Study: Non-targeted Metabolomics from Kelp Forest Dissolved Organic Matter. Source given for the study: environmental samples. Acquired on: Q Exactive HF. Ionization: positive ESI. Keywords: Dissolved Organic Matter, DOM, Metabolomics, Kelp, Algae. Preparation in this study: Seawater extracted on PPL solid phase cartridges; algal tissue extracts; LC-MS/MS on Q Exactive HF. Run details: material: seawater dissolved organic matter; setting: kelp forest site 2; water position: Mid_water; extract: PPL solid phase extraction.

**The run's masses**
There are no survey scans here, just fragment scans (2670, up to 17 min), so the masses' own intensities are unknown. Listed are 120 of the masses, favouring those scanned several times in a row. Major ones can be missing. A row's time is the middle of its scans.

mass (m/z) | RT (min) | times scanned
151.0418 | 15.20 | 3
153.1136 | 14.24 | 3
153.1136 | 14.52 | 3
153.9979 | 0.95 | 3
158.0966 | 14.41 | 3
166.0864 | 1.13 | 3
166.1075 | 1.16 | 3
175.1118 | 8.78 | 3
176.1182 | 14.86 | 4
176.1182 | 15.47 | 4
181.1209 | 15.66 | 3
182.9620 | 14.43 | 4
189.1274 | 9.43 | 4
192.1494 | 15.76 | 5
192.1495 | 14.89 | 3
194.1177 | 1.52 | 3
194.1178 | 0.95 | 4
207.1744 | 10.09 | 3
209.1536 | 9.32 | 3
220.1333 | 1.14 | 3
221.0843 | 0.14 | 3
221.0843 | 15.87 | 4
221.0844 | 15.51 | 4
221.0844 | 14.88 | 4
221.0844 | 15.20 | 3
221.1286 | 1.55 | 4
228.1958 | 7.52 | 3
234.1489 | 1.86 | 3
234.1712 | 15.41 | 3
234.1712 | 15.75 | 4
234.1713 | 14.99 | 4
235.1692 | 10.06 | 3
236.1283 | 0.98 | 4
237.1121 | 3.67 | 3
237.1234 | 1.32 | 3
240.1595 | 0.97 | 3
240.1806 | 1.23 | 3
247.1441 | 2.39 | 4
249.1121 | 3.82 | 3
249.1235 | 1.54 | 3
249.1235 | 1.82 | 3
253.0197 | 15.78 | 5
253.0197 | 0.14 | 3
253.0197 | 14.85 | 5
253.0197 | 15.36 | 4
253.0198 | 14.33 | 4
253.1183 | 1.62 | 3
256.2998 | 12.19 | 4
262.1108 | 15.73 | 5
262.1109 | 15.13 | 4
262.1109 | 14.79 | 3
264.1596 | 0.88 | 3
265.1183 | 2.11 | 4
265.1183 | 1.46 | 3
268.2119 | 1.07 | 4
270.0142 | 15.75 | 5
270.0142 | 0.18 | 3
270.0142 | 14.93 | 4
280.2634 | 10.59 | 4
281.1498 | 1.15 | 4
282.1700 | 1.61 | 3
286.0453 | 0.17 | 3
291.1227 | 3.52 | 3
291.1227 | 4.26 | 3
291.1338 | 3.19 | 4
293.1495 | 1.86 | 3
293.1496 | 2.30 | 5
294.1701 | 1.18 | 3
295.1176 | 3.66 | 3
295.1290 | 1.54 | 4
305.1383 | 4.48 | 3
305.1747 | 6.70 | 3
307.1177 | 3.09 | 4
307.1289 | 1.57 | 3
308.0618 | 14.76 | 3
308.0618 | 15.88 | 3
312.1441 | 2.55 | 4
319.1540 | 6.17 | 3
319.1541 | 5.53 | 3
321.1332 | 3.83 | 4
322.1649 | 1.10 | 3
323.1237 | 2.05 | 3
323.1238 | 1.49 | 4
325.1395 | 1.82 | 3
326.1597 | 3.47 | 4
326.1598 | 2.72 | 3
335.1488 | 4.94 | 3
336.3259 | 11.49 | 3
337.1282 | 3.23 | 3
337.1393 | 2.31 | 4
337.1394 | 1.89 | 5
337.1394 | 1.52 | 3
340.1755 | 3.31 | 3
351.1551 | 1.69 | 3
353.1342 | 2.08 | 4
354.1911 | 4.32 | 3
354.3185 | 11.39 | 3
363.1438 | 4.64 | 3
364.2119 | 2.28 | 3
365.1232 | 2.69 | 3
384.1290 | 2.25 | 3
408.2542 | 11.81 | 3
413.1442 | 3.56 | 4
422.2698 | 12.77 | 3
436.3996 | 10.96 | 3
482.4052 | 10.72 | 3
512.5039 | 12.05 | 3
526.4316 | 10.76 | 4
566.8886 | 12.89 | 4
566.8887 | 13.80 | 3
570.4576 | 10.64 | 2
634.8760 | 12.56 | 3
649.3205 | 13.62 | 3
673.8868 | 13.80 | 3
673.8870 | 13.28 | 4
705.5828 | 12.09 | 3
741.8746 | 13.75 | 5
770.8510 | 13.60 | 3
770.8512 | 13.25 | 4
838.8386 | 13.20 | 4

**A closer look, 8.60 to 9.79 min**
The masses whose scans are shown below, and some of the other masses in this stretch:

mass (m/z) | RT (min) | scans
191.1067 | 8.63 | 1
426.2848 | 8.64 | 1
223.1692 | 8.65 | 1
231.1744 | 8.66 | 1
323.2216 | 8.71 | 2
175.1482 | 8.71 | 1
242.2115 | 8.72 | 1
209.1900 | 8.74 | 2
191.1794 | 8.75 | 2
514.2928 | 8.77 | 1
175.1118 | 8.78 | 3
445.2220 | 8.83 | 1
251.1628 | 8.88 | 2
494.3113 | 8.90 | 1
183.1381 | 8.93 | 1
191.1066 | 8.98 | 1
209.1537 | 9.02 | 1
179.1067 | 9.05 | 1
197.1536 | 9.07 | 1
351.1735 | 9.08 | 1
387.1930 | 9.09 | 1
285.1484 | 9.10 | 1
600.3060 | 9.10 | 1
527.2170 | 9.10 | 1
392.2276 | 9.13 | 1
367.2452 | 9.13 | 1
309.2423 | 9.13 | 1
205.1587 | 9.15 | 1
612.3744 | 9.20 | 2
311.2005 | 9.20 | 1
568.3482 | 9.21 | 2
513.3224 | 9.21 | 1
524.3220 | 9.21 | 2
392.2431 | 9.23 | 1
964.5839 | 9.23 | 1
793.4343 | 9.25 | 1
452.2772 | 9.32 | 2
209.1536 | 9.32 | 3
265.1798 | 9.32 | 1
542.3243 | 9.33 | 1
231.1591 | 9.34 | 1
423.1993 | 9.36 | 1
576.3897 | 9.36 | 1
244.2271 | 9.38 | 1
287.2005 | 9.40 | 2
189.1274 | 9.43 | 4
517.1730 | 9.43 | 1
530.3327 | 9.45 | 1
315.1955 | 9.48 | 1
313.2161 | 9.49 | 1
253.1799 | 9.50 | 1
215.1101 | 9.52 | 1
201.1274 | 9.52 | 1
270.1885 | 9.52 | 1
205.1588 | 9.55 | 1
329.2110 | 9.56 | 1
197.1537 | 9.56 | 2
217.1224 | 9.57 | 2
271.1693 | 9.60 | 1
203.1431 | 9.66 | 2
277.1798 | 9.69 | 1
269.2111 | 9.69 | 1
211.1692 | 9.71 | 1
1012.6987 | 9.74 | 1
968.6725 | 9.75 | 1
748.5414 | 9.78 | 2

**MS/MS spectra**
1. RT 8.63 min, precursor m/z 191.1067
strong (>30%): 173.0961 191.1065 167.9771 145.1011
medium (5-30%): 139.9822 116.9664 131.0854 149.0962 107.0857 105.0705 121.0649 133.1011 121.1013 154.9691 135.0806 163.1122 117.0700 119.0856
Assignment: The ion is C12H15O2+. Confidence 1.00.
Candidates for C12H14O2 [M+H]+, with the chance of each:
Ligustilide, CCCC=C1OC(=O)C2=C1CCC=C2 0.14
not listed 0.86
Annotated peaks:
105.0705 = C8H9+ (loss of C4H6O2)
107.0857 = C8H11+ (loss of C4H4O2)
117.0700 = C9H9+ (loss of C3H6O2)
119.0856 = C9H11+ (loss of C3H4O2)
121.0649 = C8H9O+ (loss of C4H6O)
121.1013 = C9H13+ (loss of C3H2O2)
131.0854 = C10H11+ (loss of C2H4O2)
133.1011 = C10H13+ (loss of C2H2O2)
135.0806 = C9H11O+ (loss of C3H4O)
145.1011 = C11H13+ (loss of CH2O2)
149.0962 = C10H13O+ (loss of C2H2O)
163.1122 = C11H15O+ (loss of CO)
173.0961 = C12H13O+ (loss of H2O)
191.1065 = C12H15O2+ (precursor)

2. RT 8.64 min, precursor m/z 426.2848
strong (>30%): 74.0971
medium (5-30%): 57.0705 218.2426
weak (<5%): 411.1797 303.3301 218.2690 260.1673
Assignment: Ion formula probably C23H40NO6+. Confidence 0.64.
Annotated peaks:
57.0705 = C4H9+
74.0971 = C4H12N+

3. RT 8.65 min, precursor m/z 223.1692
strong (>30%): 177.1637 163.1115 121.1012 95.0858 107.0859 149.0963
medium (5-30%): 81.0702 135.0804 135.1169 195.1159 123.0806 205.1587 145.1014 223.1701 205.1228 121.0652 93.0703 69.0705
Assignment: C14H23O2+; most likely C14H22O2 as [M+H]+. No structure assigned. Confidence 0.92.
Candidates for C14H22O2 [M+H]+, with the chance of each:
C=C1CC2(CC(C)CCC2C(C)C)OC1=O 0.06
Kobusone, CC1(C)CC2C(=O)CCC3OC3(C)CCC21 0.05
CC1(C)CCCC2(C)C(=O)C(C=O)CCC12 0.05
not listed 0.84
Annotated peaks:
69.0705 = C5H9+
81.0702 = C6H9+
93.0703 = C7H9+
95.0858 = C7H11+
107.0859 = C8H11+
121.0652 = C8H9O+
121.1012 = C9H13+
123.0806 = C8H11O+
135.0804 = C9H11O+ (loss of C5H12O)
135.1169 = C10H15+ (loss of C4H8O2)
145.1014 = C11H13+
149.0963 = C10H13O+ (loss of C4H10O)
163.1115 = C11H15O+ (loss of C3H8O)
177.1637 = C13H21+ (loss of CH2O2)
205.1587 = C14H21O+ (loss of H2O)
223.1701 = C14H23O2+ (precursor)

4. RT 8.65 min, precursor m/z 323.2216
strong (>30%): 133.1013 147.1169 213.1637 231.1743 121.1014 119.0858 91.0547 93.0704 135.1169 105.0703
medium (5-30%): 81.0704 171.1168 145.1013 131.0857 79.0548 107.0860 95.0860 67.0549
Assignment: The ion is C19H31O4+. Confidence 1.00.
Annotated peaks:
67.0549 = C5H7+
79.0548 = C6H7+
81.0704 = C6H9+
91.0547 = C7H7+
93.0704 = C7H9+
95.0860 = C7H11+
105.0703 = C8H9+
107.0860 = C8H11+
119.0858 = C9H11+
121.1014 = C9H13+
131.0857 = C10H11+
133.1013 = C10H13+
135.1169 = C10H15+
145.1013 = C11H13+
147.1169 = C11H15+
171.1168 = C13H15+
213.1637 = C16H21+
231.1743 = C16H23O+ (loss of C3H8O3)

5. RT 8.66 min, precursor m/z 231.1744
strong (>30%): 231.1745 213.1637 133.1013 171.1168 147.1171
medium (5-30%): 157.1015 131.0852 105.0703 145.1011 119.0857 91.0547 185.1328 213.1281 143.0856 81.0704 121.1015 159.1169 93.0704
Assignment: The ion is C16H23O+. Confidence 1.00.
Annotated peaks:
81.0704 = C6H9+
91.0547 = C7H7+
93.0704 = C7H9+
105.0703 = C8H9+
119.0857 = C9H11+
121.1015 = C9H13+
131.0852 = C10H11+
133.1013 = C10H13+ (loss of C6H10O)
143.0856 = C11H11+ (loss of C5H12O)
145.1011 = C11H13+ (loss of C5H10O)
147.1171 = C11H15+ (loss of C5H8O)
157.1015 = C12H13+ (loss of C4H10O)
159.1169 = C12H15+ (loss of C4H8O)
171.1168 = C13H15+ (loss of C3H8O)
185.1328 = C14H17+ (loss of C2H6O)
213.1637 = C16H21+ (loss of H2O)
231.1745 = C16H23O+ (precursor)

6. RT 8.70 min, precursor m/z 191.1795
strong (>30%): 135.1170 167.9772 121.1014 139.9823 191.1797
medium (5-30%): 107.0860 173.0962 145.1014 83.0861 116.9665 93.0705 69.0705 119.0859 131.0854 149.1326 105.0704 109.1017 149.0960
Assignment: The ion is C14H23+. Confidence 0.98.
Annotated peaks:
69.0705 = C5H9+
83.0861 = C6H11+
93.0705 = C7H9+ (loss of C7H14)
105.0704 = C8H9+ (loss of C6H14)
107.0860 = C8H11+ (loss of C6H12)
109.1017 = C8H13+ (loss of C6H10)
119.0859 = C9H11+ (loss of C5H12)
121.1014 = C9H13+ (loss of C5H10)
135.1170 = C10H15+ (loss of C4H8)
149.1326 = C11H17+ (loss of C3H6)
191.1797 = C14H23+ (precursor)

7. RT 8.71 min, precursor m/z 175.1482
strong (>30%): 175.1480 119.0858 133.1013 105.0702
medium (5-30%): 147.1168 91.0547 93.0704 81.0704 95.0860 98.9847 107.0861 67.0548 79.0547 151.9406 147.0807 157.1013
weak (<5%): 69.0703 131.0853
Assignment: The ion is C13H19+. May be an in-source fragment. Confidence 1.00.
Annotated peaks:
67.0548 = C5H7+
69.0703 = C5H9+
79.0547 = C6H7+ (loss of C7H12)
81.0704 = C6H9+ (loss of C7H10)
91.0547 = C7H7+ (loss of C6H12)
93.0704 = C7H9+ (loss of C6H10)
95.0860 = C7H11+ (loss of C6H8)
105.0702 = C8H9+ (loss of C5H10)
107.0861 = C8H11+ (loss of C5H8)
119.0858 = C9H11+ (loss of C4H8)
131.0853 = C10H11+ (loss of C3H8)
133.1013 = C10H13+ (loss of C3H6)
147.1168 = C11H15+ (loss of C2H4)
175.1480 = C13H19+ (precursor)

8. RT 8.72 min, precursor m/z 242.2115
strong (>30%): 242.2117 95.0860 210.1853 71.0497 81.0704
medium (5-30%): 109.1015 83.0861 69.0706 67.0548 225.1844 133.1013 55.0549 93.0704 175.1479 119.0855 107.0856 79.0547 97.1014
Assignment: The ion is C14H28NO2+. Confidence 1.00.
Annotated peaks:
55.0549 = C4H7+
67.0548 = C5H7+
69.0706 = C5H9+
71.0497 = C4H7O+
79.0547 = C6H7+
81.0704 = C6H9+
83.0861 = C6H11+
93.0704 = C7H9+
95.0860 = C7H11+
97.1014 = C7H13+
107.0856 = C8H11+
109.1015 = C8H13+
119.0855 = C9H11+
133.1013 = C10H13+
175.1479 = C13H19+
210.1853 = C13H24NO+ (loss of CH4O)
242.2117 = C14H28NO2+ (precursor)

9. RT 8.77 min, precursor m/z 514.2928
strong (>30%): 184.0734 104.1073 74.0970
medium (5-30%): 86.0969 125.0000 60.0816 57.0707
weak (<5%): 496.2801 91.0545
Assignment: [M+H]+ of LPC 18:5, C26H44NO7P (rule-based lipid annotation).
Annotated peaks:
57.0707 = C4H9+
60.0816 = C3H10N+
74.0970 = C4H12N+
86.0969 = C5H12N+
104.1073 = C5H14NO+
125.0000 = C2H6O4P+
184.0734 = C5H15NO4P+

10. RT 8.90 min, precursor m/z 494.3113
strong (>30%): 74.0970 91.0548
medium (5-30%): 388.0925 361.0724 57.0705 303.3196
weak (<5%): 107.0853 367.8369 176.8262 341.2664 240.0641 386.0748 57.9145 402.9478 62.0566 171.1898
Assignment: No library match. Candidate ion formulas, none certain: C27H44NO7+ 0.34. Small ions: 91.0548 C7H7+, 74.0970 C4H12N+, 57.0705 C4H9+. Commonly read as 91.0548 (benzyl or tropylium), though other structures fit.

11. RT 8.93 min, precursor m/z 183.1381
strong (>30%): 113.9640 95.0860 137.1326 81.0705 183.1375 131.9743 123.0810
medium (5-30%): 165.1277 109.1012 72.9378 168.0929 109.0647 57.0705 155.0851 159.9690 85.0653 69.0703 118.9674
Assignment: C11H19O2+; most likely C11H18O2 as [M+H]+. No structure assigned. Confidence 0.78.
Annotated peaks:
57.0705 = C4H9+
69.0703 = C5H9+
81.0705 = C6H9+
85.0653 = C5H9O+ (loss of C6H10O)
95.0860 = C7H11+ (loss of C4H8O2)
109.0647 = C7H9O+ (loss of C4H10O)
109.1012 = C8H13+ (loss of C3H6O2)
123.0810 = C8H11O+ (loss of C3H8O)
137.1326 = C10H17+ (loss of CH2O2)
165.1277 = C11H17O+ (loss of H2O)
183.1375 = C11H19O2+ (precursor)

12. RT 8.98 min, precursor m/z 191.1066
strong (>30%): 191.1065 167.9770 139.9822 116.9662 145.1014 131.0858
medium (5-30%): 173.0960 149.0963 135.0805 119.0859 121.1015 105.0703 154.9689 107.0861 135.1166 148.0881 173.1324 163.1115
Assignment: The ion is C12H15O2+. Confidence 1.00.
Candidates for C12H14O2 [M+H]+, with the chance of each:
Ligustilide, CCCC=C1OC(=O)C2=C1CCC=C2 0.14
not listed 0.86
Annotated peaks:
105.0703 = C8H9+ (loss of C4H6O2)
107.0861 = C8H11+ (loss of C4H4O2)
119.0859 = C9H11+ (loss of C3H4O2)
121.1015 = C9H13+ (loss of C3H2O2)
131.0858 = C10H11+ (loss of C2H4O2)
135.0805 = C9H11O+ (loss of C3H4O)
135.1166 = C10H15+ (loss of C2O2)
145.1014 = C11H13+ (loss of CH2O2)
148.0881 = C10H12O+•
149.0963 = C10H13O+ (loss of C2H2O)
163.1115 = C11H15O+ (loss of CO)
173.0960 = C12H13O+ (loss of H2O)
191.1065 = C12H15O2+ (precursor)

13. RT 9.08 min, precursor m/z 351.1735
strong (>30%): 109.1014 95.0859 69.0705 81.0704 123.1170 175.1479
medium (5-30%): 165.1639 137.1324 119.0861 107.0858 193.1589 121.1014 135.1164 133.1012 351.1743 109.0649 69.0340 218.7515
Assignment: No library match. Candidate ion formulas, none certain: C18H27N2O3S+ 0.46; C26H23O+ 0.09. Small ions: 165.1639 C12H21+, 133.1012 C10H13+, 123.1170 C9H15+, 121.1014 C9H13+, 119.0861 C9H11+, 109.1014 C8H13+, 109.0649 C7H9O+, 107.0858 C8H11+, 95.0859 C7H11+, 81.0704 C6H9+, 69.0705 C5H9+, 69.0340 C4H5O+.

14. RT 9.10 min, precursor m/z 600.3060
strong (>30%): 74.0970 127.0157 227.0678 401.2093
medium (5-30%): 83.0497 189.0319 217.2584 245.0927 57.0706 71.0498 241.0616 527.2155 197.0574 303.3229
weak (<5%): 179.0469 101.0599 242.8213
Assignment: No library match. No confident formula. Small ions: 83.0497 C5H7O+, 74.0970 C4H12N+, 71.0498 C4H7O+.

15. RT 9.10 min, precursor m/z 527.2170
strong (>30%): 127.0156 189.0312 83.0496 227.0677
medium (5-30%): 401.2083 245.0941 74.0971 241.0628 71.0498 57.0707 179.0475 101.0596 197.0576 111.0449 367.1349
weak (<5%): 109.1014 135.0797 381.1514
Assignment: C22H41O10P2+; most likely C22H40O10P2 as [M+H]+. No structure assigned. Confidence 0.89.
Candidates for C22H40O10P2 [M+H]+, with the chance of each:
COP(=O)(OC)OCC(CO)(CO)COP(=O)(OC)Oc1ccc(C(C)(C)C)cc1C(C)(C)C (in silico) 0.13
COP(=O)(OC)OCC(CO)(CO)COP(=O)(OC)Oc1c(C(C)(C)C)cccc1C(C)(C)C (in silico) 0.04
not listed 0.83
Annotated peaks:
57.0707 = C4H9+
71.0498 = C4H7O+
83.0496 = C5H7O+
101.0596 = C5H9O2+
109.1014 = C8H13+
111.0449 = C6H7O2+
127.0156 = C2H8O4P+
179.0475 = C6H12O4P+
189.0312 = C7H10O4P+
197.0576 = C6H14O5P+
227.0677 = C7H16O6P+
241.0628 = C11H14O4P+
245.0941 = C11H18O4P+

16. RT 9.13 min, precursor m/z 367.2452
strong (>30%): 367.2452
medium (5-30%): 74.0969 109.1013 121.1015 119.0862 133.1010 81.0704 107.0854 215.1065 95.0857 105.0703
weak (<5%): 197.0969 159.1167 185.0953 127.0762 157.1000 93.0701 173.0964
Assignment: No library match. No confident formula. Small ions: 127.0762 C7H11O2+, 121.1015 C9H13+, 119.0862 C9H11+, 109.1013 C8H13+, 107.0854 C8H11+, 105.0703 C8H9+, 95.0857 C7H11+, 93.0701 C7H9+, 81.0704 C6H9+, 74.0969 C4H12N+.

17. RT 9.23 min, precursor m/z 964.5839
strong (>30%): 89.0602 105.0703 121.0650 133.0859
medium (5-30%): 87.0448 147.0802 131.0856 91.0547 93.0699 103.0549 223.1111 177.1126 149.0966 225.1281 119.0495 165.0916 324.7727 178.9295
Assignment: Ion formula probably C48H86NO18+. Confidence 0.68.
Annotated peaks:
87.0448 = C4H7O2+
89.0602 = C4H9O2+
91.0547 = C7H7+
93.0699 = C7H9+
103.0549 = C8H7+
105.0703 = C8H9+
119.0495 = C8H7O+
121.0650 = C8H9O+
131.0856 = C10H11+
133.0859 = C6H13O3+
147.0802 = C10H11O+
149.0966 = C10H13O+
165.0916 = C10H13O2+
177.1126 = C8H17O4+
225.1281 = C16H17O+

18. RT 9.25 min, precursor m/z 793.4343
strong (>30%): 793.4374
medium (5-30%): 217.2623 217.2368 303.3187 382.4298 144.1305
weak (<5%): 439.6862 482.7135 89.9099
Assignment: Ion formula probably C40H66NaO14+. This ion alone may not settle the call.

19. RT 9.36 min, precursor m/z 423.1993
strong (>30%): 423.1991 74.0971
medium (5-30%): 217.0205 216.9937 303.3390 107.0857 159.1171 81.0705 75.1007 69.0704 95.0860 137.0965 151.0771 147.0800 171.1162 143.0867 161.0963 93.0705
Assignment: The ion is C20H32NaO8+. This ion alone may not settle the call.

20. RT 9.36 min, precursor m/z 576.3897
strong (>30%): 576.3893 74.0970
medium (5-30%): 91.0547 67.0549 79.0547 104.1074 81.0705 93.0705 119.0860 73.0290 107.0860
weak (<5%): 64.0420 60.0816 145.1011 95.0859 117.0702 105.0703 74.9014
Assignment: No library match. Candidate ion formulas, none certain: C33H54NO7+ 0.80. If C33H54NO7+: fragment formulas: 145.1011 C11H13+, 119.0860 C9H11+, 117.0702 C9H9+, 107.0860 C8H11+, 105.0703 C8H9+, 104.1074 C5H14NO+, 95.0859 C7H11+, 93.0705 C7H9+, 91.0547 C7H7+, 81.0705 C6H9+, 79.0547 C6H7+, 74.0970 C4H12N+, 73.0290 C3H5O2+, 67.0549 C5H7+, 60.0816 C3H10N+.

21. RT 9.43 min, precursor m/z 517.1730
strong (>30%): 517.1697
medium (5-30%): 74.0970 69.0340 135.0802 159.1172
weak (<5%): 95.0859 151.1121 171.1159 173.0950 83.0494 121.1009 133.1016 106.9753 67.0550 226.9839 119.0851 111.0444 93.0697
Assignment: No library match. No confident formula. Small ions: 159.1172 C12H15+, 151.1121 C10H15O+, 133.1016 C10H13+, 111.0444 C6H7O2+, 95.0859 C7H11+, 93.0697 C7H9+, 83.0494 C5H7O+, 74.0970 C4H12N+, 69.0340 C4H5O+.

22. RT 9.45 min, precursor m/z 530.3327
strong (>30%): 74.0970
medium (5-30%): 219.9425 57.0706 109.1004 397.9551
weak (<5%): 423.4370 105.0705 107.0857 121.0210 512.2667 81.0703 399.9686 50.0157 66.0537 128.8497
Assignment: Ion formula probably C27H48NO9+. This scan alone may not settle the call. Confidence 0.79.
Annotated peaks:
57.0706 = C4H9+
74.0970 = C4H12N+
81.0703 = C6H9+
105.0705 = C8H9+
107.0857 = C8H11+

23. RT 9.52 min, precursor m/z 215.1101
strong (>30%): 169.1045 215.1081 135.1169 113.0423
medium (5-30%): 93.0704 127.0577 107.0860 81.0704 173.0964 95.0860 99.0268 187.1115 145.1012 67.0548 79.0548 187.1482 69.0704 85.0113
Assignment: C11H19O2S+; most likely C11H18O2S as [M+H]+. No structure assigned. Confidence 0.83.
Annotated peaks:
67.0548 = C5H7+
69.0704 = C5H9+
79.0548 = C6H7+
81.0704 = C6H9+
85.0113 = C4H5S+
93.0704 = C7H9+
95.0860 = C7H11+
99.0268 = C5H7S+
107.0860 = C8H11+
113.0423 = C6H9S+
127.0577 = C7H11S+ (loss of C4H8O2)
135.1169 = C10H15+ (loss of CH4O2S)
145.1012 = C11H13+
169.1045 = C10H17S+ (loss of CH2O2)
215.1081 = C11H19O2S+ (precursor)

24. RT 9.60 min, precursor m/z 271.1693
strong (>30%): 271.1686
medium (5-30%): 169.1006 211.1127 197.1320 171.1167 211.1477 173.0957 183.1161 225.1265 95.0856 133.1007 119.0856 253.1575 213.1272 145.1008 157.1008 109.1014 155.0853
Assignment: The ion is C18H23O2+. This scan alone may not settle the call. Confidence 0.97.
Annotated peaks:
95.0856 = C7H11+
109.1014 = C8H13+
119.0856 = C9H11+
133.1007 = C10H13+
145.1008 = C11H13+
155.0853 = C12H11+
157.1008 = C12H13+
171.1167 = C13H15+
173.0957 = C12H13O+ (loss of C6H10O)
211.1127 = C15H15O+ (loss of C3H8O)
213.1272 = C15H17O+ (loss of C3H6O)
271.1686 = C18H23O2+ (precursor)

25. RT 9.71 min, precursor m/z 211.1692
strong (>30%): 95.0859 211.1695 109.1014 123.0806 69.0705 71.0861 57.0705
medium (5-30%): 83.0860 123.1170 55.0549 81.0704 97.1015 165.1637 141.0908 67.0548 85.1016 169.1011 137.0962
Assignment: C13H23O2+; most likely C13H22O2 as [M+H]+. No structure assigned. Confidence 0.85.
Annotated peaks:
55.0549 = C4H7+
57.0705 = C4H9+
67.0548 = C5H7+
69.0705 = C5H9+
71.0861 = C5H11+
81.0704 = C6H9+
83.0860 = C6H11+
85.1016 = C6H13+
95.0859 = C7H11+
97.1015 = C7H13+
109.1014 = C8H13+
123.0806 = C8H11O+ (loss of C5H12O)
123.1170 = C9H15+ (loss of C4H8O2)
137.0962 = C9H13O+ (loss of C4H10O)
141.0908 = C8H13O2+ (loss of C5H10)
165.1637 = C12H21+ (loss of CH2O2)
211.1695 = C13H23O2+ (precursor)

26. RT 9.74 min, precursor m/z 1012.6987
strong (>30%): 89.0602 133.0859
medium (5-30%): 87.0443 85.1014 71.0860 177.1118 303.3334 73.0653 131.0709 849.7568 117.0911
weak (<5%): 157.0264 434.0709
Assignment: C48H102NO20+; most likely C48H98O20 as [M+NH4]+. No structure assigned. Confidence 0.78.
Candidates for C48H98O20 [M+NH4]+, with the chance of each:
CCCCCCCCCCOCCOCCOCCOCCOCCOCCOCCOCCOCCOCCOCCOCCOCCOCCOCCOCCOCCOCCOCCO 0.46
not listed 0.54
Annotated peaks:
71.0860 = C5H11+
73.0653 = C4H9O+
85.1014 = C6H13+
87.0443 = C4H7O2+
89.0602 = C4H9O2+
117.0911 = C6H13O2+
131.0709 = C6H11O3+
133.0859 = C6H13O3+
177.1118 = C8H17O4+

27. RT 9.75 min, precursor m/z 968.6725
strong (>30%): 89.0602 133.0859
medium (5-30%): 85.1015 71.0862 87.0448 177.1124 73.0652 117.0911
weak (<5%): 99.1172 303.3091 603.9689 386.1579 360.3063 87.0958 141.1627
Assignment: C46H98NO19+; most likely C46H94O19 as [M+NH4]+. No structure assigned. Confidence 0.84.
Annotated peaks:
71.0862 = C5H11+
73.0652 = C4H9O+
85.1015 = C6H13+
87.0448 = C4H7O2+
89.0602 = C4H9O2+
117.0911 = C6H13O2+
133.0859 = C6H13O3+
177.1124 = C8H17O4+

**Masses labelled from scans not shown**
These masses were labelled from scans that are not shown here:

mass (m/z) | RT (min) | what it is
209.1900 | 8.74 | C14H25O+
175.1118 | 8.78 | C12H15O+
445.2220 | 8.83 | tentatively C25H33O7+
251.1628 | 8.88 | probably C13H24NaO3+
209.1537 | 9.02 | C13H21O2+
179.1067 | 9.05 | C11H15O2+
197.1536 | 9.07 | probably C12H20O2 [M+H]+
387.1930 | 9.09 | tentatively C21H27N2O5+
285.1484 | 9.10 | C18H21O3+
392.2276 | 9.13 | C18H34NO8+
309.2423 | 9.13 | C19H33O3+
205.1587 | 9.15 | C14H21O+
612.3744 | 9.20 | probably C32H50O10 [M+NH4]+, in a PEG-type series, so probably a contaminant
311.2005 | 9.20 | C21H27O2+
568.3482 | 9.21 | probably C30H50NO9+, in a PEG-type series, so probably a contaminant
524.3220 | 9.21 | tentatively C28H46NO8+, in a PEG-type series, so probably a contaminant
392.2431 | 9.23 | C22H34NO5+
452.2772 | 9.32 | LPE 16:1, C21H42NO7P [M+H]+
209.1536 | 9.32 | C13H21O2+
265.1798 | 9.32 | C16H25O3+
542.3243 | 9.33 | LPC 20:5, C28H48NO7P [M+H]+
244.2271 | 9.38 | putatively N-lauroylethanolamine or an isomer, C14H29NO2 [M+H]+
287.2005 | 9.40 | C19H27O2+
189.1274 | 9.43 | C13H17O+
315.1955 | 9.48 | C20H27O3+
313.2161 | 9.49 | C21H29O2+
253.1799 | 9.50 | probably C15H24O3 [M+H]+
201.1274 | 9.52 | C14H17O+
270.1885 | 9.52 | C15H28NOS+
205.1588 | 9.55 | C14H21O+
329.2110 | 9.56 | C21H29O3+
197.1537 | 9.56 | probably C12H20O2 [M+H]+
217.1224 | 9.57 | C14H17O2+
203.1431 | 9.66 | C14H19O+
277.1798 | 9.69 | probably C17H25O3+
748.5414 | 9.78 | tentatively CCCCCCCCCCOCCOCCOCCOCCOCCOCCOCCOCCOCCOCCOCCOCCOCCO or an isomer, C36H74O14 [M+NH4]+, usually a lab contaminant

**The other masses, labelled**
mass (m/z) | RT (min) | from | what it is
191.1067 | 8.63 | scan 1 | C12H15O2+
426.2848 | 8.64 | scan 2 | tentatively C23H40NO6+
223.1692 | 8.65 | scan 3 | probably C14H22O2 [M+H]+
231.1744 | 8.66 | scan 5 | C16H23O+
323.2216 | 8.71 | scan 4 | C19H31O4+
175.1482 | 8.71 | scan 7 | C13H19+
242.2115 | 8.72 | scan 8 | C14H28NO2+
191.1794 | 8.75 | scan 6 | C14H23+
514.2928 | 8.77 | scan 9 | LPC 18:5, C26H44NO7P [M+H]+
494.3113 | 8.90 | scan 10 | unassigned
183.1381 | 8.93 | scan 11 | probably C11H18O2 [M+H]+
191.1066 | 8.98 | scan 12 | C12H15O2+
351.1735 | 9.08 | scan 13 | unassigned
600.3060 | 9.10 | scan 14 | unassigned
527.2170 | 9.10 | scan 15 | probably C22H40O10P2 [M+H]+
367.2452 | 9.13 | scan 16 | unassigned
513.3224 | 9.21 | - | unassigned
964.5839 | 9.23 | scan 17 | tentatively C48H86NO18+
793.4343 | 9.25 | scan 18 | tentatively C40H66NaO14+
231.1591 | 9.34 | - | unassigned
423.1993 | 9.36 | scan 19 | probably C20H32NaO8+
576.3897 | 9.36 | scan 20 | unassigned
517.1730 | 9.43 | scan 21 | unassigned
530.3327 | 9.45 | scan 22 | tentatively C27H48NO9+
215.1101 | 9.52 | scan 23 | probably C11H18O2S [M+H]+
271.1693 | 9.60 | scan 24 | probably C18H23O2+
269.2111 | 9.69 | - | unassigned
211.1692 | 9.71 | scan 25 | probably C13H22O2 [M+H]+
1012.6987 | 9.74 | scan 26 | probably C48H98O20 [M+NH4]+, in a PEG-type series, so probably a contaminant
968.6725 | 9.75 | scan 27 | probably C46H94O19 [M+NH4]+, in a PEG-type series, so probably a contaminant